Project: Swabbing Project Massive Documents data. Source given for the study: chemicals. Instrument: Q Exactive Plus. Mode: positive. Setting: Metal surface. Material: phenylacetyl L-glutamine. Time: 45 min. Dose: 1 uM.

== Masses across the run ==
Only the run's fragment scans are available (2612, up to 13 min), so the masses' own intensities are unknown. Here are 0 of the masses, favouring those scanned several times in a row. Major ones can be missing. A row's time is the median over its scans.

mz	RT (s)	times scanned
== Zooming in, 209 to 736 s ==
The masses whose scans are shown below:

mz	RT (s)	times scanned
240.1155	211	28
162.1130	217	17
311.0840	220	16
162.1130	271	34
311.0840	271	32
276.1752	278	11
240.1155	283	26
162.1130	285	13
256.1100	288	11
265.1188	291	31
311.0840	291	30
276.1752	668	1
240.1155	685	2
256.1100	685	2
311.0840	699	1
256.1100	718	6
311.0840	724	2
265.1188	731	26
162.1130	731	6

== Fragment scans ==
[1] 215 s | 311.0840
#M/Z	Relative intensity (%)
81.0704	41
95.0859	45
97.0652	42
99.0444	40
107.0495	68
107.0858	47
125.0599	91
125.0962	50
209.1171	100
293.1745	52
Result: Tentatively Sulfadimethoxine, COc1cc(NS(=O)(=O)c2ccc(N)cc2)nc(OC)n1 or a related isomer (C12H14N4O4S, [M+H]+). A better scan would help confirm this. Confidence 0.64.
Peak formulas, by exact mass: 209.1171 C10H15N3O2+•; 125.0962 C8H13O+; 125.0599 C7H9O2+; 107.0858 C8H11+; 107.0495 C7H7O+; 99.0444 C5H7O2+; 97.0652 C6H9O+; 95.0859 C7H11+; 81.0704 C6H9+
Structure candidates for C12H14N4O4S [M+H]+, most likely first: Sulfadimethoxine, COc1cc(NS(=O)(=O)c2ccc(N)cc2)nc(OC)n1 0.27; Sulfadoxine, COc1ncnc(NS(=O)(=O)c2ccc(N)cc2)c1OC 0.06; sulphamoprine, COc1cc(OC)nc(NS(=O)(=O)c2ccc(N)cc2)n1 0.04; other 0.63

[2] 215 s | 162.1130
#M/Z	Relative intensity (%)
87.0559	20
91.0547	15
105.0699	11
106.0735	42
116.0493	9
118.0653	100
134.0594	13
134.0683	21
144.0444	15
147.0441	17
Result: Composition C7H16NO3+; not identified further. Much of the strong signal is not assigned to this ion.

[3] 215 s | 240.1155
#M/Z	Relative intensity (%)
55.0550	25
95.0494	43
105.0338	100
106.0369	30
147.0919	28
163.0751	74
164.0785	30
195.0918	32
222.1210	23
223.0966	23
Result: Best ion formula, uncertain: C13H19ClNO+. Confidence 0.55.
Peak formulas, by exact mass: 105.0338 C7H5O+; 95.0494 C6H7O+; 55.0550 C4H7+
Structure candidates for C13H18ClNO [M+H]+, most likely first: N-(6-chlorohexyl)benzamide, O=C(NCCCCCCCl)c1ccccc1 0.22; other 0.78

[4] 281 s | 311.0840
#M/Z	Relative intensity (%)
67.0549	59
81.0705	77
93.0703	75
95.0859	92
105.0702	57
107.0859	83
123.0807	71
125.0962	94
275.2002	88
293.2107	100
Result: Best ion formula, uncertain: C12H15N4O4S+. A better scan would help confirm this. Confidence 0.55.
Peak formulas, by exact mass: 125.0962 C8H13O+; 123.0807 C8H11O+; 107.0859 C8H11+; 105.0702 C8H9+; 95.0859 C7H11+; 93.0703 C7H9+; 81.0705 C6H9+; 67.0549 C5H7+

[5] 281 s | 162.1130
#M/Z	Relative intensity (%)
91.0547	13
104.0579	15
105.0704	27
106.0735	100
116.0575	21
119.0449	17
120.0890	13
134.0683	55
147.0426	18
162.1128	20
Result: Composition C7H16NO3+; not identified further. A better scan would help confirm this. Much of the strong signal is not assigned to this ion.

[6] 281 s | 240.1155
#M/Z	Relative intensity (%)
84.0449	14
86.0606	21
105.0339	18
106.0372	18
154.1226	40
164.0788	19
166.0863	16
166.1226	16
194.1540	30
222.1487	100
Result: Low-mass fragments fit 86.0606 C4H8NO+, 84.0449 C4H6NO+.

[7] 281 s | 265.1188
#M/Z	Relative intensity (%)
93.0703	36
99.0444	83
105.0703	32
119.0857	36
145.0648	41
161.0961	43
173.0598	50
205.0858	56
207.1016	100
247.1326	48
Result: Best ion formula, uncertain: C13H17N2O4+. Confidence 0.60.
Peak formulas, by exact mass: 207.1016 C12H15O3+ (CH2N2O lost); 205.0858 C12H13O3+ (CH4N2O lost); 173.0598 C11H9O2+ (C2H8N2O2 lost); 161.0961 C11H13O+; 145.0648 C10H9O+; 119.0857 C9H11+; 105.0703 C8H9+; 99.0444 C5H7O2+; 93.0703 C7H9+

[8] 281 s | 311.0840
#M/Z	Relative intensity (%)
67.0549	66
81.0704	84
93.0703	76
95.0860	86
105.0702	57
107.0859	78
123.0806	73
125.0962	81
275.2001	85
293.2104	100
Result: Best ion formula, uncertain: C12H15N4O4S+. A better scan would help confirm this. Confidence 0.62.
Peak formulas, by exact mass: 125.0962 C8H13O+; 123.0806 C8H11O+; 107.0859 C8H11+; 105.0702 C8H9+; 95.0860 C7H11+; 93.0703 C7H9+; 81.0704 C6H9+; 67.0549 C5H7+

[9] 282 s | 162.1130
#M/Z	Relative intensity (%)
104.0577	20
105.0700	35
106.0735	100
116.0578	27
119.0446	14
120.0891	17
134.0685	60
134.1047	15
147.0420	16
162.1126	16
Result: Composition C7H16NO3+; not identified further. A better scan would help confirm this. Much of the strong signal is not assigned to this ion.

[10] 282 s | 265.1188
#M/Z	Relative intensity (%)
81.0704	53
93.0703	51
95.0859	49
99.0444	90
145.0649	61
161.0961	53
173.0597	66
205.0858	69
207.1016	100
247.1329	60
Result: Best ion formula, uncertain: C13H17N2O4+. Confidence 0.60.
Peak formulas, by exact mass: 207.1016 C12H15O3+ (CH2N2O lost); 205.0858 C12H13O3+ (CH4N2O lost); 173.0597 C11H9O2+ (C2H8N2O2 lost); 161.0961 C11H13O+; 145.0649 C10H9O+; 99.0444 C5H7O2+; 95.0859 C7H11+; 93.0703 C7H9+; 81.0704 C6H9+

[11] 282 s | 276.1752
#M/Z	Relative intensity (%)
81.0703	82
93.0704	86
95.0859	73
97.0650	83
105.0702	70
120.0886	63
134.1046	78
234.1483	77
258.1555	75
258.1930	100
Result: Best ion formula, uncertain: C20H22N+. A better scan would help confirm this.

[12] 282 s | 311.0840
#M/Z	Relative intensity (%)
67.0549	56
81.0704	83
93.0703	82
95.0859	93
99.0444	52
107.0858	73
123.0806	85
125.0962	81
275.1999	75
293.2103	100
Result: Best ion formula, uncertain: C12H15N4O4S+. A better scan would help confirm this. Confidence 0.65.
Peak formulas, by exact mass: 125.0962 C8H13O+; 123.0806 C8H11O+; 107.0858 C8H11+; 99.0444 C5H7O2+; 95.0859 C7H11+; 93.0703 C7H9+; 81.0704 C6H9+; 67.0549 C5H7+

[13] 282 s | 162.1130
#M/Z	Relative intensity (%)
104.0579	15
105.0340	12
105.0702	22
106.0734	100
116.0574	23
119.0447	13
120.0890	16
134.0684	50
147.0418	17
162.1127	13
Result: Composition C7H16NO3+; not identified further. A better scan would help confirm this. Much of the strong signal is not assigned to this ion.

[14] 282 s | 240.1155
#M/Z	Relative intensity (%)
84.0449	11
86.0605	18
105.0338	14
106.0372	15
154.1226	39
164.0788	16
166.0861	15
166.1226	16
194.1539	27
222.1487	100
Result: Low-mass fragments fit 86.0605 C4H8NO+, 84.0449 C4H6NO+.

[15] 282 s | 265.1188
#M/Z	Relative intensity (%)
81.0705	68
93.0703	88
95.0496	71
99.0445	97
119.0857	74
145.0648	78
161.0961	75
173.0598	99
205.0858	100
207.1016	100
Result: Best ion formula, uncertain: C13H17N2O4+. Confidence 0.60.
Peak formulas, by exact mass: 207.1016 C12H15O3+ (CH2N2O lost); 205.0858 C12H13O3+ (CH4N2O lost); 173.0598 C11H9O2+ (C2H8N2O2 lost); 161.0961 C11H13O+; 145.0648 C10H9O+; 119.0857 C9H11+; 99.0445 C5H7O2+; 95.0496 C6H7O+; 93.0703 C7H9+; 81.0705 C6H9+

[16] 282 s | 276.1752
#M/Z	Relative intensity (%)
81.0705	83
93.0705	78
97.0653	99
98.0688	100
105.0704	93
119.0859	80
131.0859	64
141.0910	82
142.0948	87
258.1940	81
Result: Best ion formula, uncertain: C20H22N+. A better scan would help confirm this.

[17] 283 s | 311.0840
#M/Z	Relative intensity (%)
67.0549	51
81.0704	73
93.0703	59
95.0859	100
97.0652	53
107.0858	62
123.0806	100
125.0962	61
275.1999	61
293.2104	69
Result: Tentatively Sulfadimethoxine, COc1cc(NS(=O)(=O)c2ccc(N)cc2)nc(OC)n1 or a related isomer (C12H14N4O4S, [M+H]+). A better scan would help confirm this. Confidence 0.59.
Peak formulas, by exact mass: 125.0962 C8H13O+; 123.0806 C8H11O+; 107.0858 C8H11+; 97.0652 C6H9O+; 95.0859 C7H11+; 93.0703 C7H9+; 81.0704 C6H9+; 67.0549 C5H7+
Structure candidates for C12H14N4O4S [M+H]+, most likely first: Sulfadimethoxine, COc1cc(NS(=O)(=O)c2ccc(N)cc2)nc(OC)n1 0.20; Sulfadoxine, COc1ncnc(NS(=O)(=O)c2ccc(N)cc2)c1OC 0.06; other 0.74

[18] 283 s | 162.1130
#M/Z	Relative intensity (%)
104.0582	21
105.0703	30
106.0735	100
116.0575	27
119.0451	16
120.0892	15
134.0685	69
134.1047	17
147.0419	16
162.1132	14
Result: Composition C7H16NO3+; not identified further. A better scan would help confirm this. Much of the strong signal is not assigned to this ion.

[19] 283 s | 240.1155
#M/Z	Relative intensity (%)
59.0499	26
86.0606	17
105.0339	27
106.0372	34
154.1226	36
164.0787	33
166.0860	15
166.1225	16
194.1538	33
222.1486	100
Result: Low-mass fragments fit 86.0606 C4H8NO+, 59.0499 C3H7O+.

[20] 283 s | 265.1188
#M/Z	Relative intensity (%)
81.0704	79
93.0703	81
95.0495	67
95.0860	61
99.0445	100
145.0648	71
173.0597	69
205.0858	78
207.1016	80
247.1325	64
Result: [M+H]+ of C13H16N2O4, probably Phenylacetylglutamine, NC(=O)CCC(NC(=O)Cc1ccccc1)C(=O)O. Confidence 0.73. Class: Carboxylic acids and derivatives. A better scan would help confirm this.
Peak formulas, by exact mass: 207.1016 C12H15O3+ (CH2N2O lost); 205.0858 C12H13O3+ (CH4N2O lost); 173.0597 C11H9O2+ (C2H8N2O2 lost); 145.0648 C10H9O+; 99.0445 C5H7O2+; 95.0860 C7H11+; 95.0495 C6H7O+; 93.0703 C7H9+ from *Cc1ccccc1; 81.0704 C6H9+
Structure candidates for C13H16N2O4 [M+H]+, most likely first: Phenylacetylglutamine, NC(=O)CCC(NC(=O)Cc1ccccc1)C(=O)O 0.73; other 0.27

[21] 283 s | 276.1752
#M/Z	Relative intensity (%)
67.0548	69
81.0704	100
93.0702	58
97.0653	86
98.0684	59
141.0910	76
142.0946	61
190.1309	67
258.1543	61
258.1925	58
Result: Best ion formula, uncertain: C20H22N+. A better scan would help confirm this.

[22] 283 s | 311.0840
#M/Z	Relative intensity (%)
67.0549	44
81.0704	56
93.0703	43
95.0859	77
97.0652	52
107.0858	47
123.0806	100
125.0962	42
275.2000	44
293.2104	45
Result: Tentatively Sulfadimethoxine, COc1cc(NS(=O)(=O)c2ccc(N)cc2)nc(OC)n1 or a related isomer (C12H14N4O4S, [M+H]+). A better scan would help confirm this. Confidence 0.61.
Peak formulas, by exact mass: 125.0962 C8H13O+; 123.0806 C8H11O+; 107.0858 C8H11+; 97.0652 C6H9O+; 95.0859 C7H11+; 93.0703 C7H9+; 81.0704 C6H9+; 67.0549 C5H7+
Structure candidates for C12H14N4O4S [M+H]+, most likely first: Sulfadimethoxine, COc1cc(NS(=O)(=O)c2ccc(N)cc2)nc(OC)n1 0.24; Sulfadoxine, COc1ncnc(NS(=O)(=O)c2ccc(N)cc2)c1OC 0.07; sulphamoprine, COc1cc(OC)nc(NS(=O)(=O)c2ccc(N)cc2)n1 0.03; other 0.66

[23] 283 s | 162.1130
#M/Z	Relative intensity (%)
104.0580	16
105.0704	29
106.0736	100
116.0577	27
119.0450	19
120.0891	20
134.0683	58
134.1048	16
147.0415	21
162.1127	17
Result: Composition C7H16NO3+; not identified further. A better scan would help confirm this. Much of the strong signal is not assigned to this ion.

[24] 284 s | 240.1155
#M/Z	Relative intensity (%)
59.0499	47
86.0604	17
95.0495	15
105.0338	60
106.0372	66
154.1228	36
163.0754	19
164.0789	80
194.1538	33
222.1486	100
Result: Low-mass fragments fit 86.0604 C4H8NO+, 59.0499 C3H7O+.

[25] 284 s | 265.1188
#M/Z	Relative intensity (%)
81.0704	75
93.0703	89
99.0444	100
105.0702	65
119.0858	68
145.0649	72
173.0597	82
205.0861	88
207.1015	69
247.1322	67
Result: Best ion formula, uncertain: C13H17N2O4+. Confidence 0.60.
Peak formulas, by exact mass: 207.1015 C12H15O3+ (CH2N2O lost); 205.0861 C12H13O3+ (CH4N2O lost); 173.0597 C11H9O2+ (C2H8N2O2 lost); 145.0649 C10H9O+; 119.0858 C9H11+; 105.0702 C8H9+; 99.0444 C5H7O2+; 93.0703 C7H9+; 81.0704 C6H9+

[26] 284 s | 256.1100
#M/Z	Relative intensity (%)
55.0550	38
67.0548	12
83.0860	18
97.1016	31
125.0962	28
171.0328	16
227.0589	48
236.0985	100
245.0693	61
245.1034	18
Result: Best ion formula, uncertain: C13H19ClNO2+. A better scan would help confirm this. Much of the strong signal is not assigned to this ion.

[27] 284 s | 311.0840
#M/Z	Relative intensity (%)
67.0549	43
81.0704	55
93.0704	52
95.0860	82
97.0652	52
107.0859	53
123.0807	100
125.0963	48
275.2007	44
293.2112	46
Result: Best ion formula, uncertain: C12H15N4O4S+. A better scan would help confirm this. Confidence 0.53.
Peak formulas, by exact mass: 125.0963 C8H13O+; 123.0807 C8H11O+; 107.0859 C8H11+; 97.0652 C6H9O+; 95.0860 C7H11+; 93.0704 C7H9+; 81.0704 C6H9+; 67.0549 C5H7+
Structure candidates for C12H14N4O4S [M+H]+, most likely first: Sulfadimethoxine, COc1cc(NS(=O)(=O)c2ccc(N)cc2)nc(OC)n1 0.17; Sulfadoxine, COc1ncnc(NS(=O)(=O)c2ccc(N)cc2)c1OC 0.05; other 0.78

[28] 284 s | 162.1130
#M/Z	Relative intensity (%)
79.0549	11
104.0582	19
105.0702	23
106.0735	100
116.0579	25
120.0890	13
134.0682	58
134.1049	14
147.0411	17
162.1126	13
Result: Composition C7H16NO3+; not identified further. A better scan would help confirm this. Much of the strong signal is not assigned to this ion.

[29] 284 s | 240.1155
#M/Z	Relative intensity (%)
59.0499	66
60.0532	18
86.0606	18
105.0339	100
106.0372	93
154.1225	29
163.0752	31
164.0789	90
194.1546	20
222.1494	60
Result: Low-mass fragments fit 86.0606 C4H8NO+, 59.0499 C3H7O+.

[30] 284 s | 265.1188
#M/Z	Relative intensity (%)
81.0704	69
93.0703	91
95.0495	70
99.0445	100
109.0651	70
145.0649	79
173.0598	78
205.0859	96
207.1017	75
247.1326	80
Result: Best ion formula, uncertain: C13H17N2O4+. Confidence 0.60.
Peak formulas, by exact mass: 207.1017 C12H15O3+ (CH2N2O lost); 205.0859 C12H13O3+ (CH4N2O lost); 173.0598 C11H9O2+ (C2H8N2O2 lost); 145.0649 C10H9O+; 109.0651 C7H9O+; 99.0445 C5H7O2+; 95.0495 C6H7O+; 93.0703 C7H9+; 81.0704 C6H9+

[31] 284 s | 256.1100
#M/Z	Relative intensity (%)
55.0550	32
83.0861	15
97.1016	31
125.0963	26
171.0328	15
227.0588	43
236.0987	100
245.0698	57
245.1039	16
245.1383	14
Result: Best ion formula, uncertain: C13H19ClNO2+. A better scan would help confirm this. Much of the strong signal is not assigned to this ion.

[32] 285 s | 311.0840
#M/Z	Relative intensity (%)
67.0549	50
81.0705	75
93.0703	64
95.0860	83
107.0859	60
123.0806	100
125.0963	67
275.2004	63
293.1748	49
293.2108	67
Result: Best ion formula, uncertain: C12H15N4O4S+. A better scan would help confirm this. Confidence 0.53.
Peak formulas, by exact mass: 125.0963 C8H13O+; 123.0806 C8H11O+; 107.0859 C8H11+; 95.0860 C7H11+; 93.0703 C7H9+; 81.0705 C6H9+; 67.0549 C5H7+
Structure candidates for C12H14N4O4S [M+H]+, most likely first: Sulfadimethoxine, COc1cc(NS(=O)(=O)c2ccc(N)cc2)nc(OC)n1 0.17; Sulfadoxine, COc1ncnc(NS(=O)(=O)c2ccc(N)cc2)c1OC 0.05; other 0.78

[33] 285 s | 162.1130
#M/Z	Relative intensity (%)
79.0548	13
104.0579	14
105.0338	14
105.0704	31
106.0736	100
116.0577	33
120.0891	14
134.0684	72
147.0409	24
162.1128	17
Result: Composition C7H16NO3+; not identified further. A better scan would help confirm this. Much of the strong signal is not assigned to this ion.

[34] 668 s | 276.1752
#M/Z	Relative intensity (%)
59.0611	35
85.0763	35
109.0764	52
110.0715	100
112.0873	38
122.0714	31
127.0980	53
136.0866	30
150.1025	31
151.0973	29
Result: Low-mass fragments fit 85.0763 C4H9N2+, 59.0611 C2H7N2+.

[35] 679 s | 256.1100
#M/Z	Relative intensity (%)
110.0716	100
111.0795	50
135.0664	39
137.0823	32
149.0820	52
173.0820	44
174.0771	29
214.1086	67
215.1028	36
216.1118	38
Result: Probably not a sample metabolite as such: magnesium adduct ion, MgC18H16+. Confidence 0.51.

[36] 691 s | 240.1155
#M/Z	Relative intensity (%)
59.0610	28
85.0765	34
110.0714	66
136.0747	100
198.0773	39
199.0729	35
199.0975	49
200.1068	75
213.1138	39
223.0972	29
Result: Low-mass fragments fit 85.0765 C4H9N2+, 59.0610 C2H7N2+.

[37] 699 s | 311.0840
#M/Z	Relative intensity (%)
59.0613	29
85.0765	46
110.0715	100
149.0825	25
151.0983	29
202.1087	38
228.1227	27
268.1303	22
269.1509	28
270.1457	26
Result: Low-mass fragments fit 85.0765 C4H9N2+, 59.0613 C2H7N2+.

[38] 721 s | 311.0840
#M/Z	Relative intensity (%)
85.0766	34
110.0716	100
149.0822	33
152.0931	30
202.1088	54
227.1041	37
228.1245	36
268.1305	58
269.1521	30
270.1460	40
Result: Low-mass fragments fit 85.0766 C4H9N2+.

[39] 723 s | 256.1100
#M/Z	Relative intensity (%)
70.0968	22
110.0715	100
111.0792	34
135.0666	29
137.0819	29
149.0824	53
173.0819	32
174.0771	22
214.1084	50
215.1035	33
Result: Reads as inorganic or metal-containing ion. A better scan would help confirm this. Confidence 0.78.

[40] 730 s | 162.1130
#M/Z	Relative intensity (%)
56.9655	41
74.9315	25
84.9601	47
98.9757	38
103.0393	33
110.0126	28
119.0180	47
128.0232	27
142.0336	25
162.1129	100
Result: Composition C7H16NO3+; not identified further. Much of the strong signal is not assigned to this ion.

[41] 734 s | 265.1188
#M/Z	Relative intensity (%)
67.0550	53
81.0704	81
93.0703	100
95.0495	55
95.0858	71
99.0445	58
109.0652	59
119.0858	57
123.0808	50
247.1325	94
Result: Best ion formula, uncertain: C13H17N2O4+. A better scan would help confirm this. Confidence 0.83.
Peak formulas, by exact mass: 123.0808 C8H11O+; 119.0858 C9H11+; 109.0652 C7H9O+; 99.0445 C5H7O2+; 95.0858 C7H11+; 95.0495 C6H7O+; 93.0703 C7H9+; 81.0704 C6H9+; 67.0550 C5H7+
Structure candidates for C13H16N2O4 [M+H]+, most likely first: Phenylacetylglutamine, NC(=O)CCC(NC(=O)Cc1ccccc1)C(=O)O 0.17; other 0.83

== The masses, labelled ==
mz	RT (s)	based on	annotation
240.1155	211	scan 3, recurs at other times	tentatively C13H19ClNO+ (perhaps background, or a peak's tail)
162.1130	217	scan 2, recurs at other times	probably C7H16NO3+ (the spectrum may be mixed) (perhaps background, or a peak's tail)
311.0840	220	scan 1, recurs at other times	tentatively Sulfadimethoxine or an isomer, C12H14N4O4S [M+H]+, often an added standard (perhaps background, or a peak's tail)
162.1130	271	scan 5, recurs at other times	probably C7H16NO3+ (the spectrum may be mixed) (perhaps background, or a peak's tail)
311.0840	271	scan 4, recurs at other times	tentatively C12H15N4O4S+ (perhaps background, or a peak's tail)
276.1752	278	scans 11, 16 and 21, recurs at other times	tentatively C20H22N+ (perhaps background, or a peak's tail)
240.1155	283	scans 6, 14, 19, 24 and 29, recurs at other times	unassigned (perhaps background, or a peak's tail)
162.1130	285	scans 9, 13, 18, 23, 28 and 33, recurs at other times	probably C7H16NO3+ (the spectrum may be mixed) (perhaps background, or a peak's tail)
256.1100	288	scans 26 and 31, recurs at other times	tentatively C13H19ClNO2+ (the spectrum may be mixed) (perhaps background, or a peak's tail)
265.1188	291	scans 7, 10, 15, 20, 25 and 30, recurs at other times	likely Phenylacetylglutamine, C13H16N2O4 [M+H]+ (perhaps background, or a peak's tail)
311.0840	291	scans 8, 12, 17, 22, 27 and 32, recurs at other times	tentatively Sulfadimethoxine or an isomer, C12H14N4O4S [M+H]+, often an added standard (perhaps background, or a peak's tail)
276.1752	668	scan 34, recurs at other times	unassigned (perhaps background, or a peak's tail)
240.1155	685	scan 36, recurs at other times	unassigned (perhaps background, or a peak's tail)
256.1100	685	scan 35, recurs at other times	probably a magnesium adduct ion (perhaps background, or a peak's tail)
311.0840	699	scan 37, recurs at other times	unassigned (perhaps background, or a peak's tail)
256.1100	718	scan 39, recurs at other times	probably an inorganic or metal-containing ion (perhaps background, or a peak's tail)
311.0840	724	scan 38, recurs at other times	unassigned (perhaps background, or a peak's tail)
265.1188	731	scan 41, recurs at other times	tentatively C13H17N2O4+ (perhaps background, or a peak's tail)
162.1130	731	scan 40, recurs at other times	probably C7H16NO3+ (the spectrum may be mixed) (perhaps background, or a peak's tail)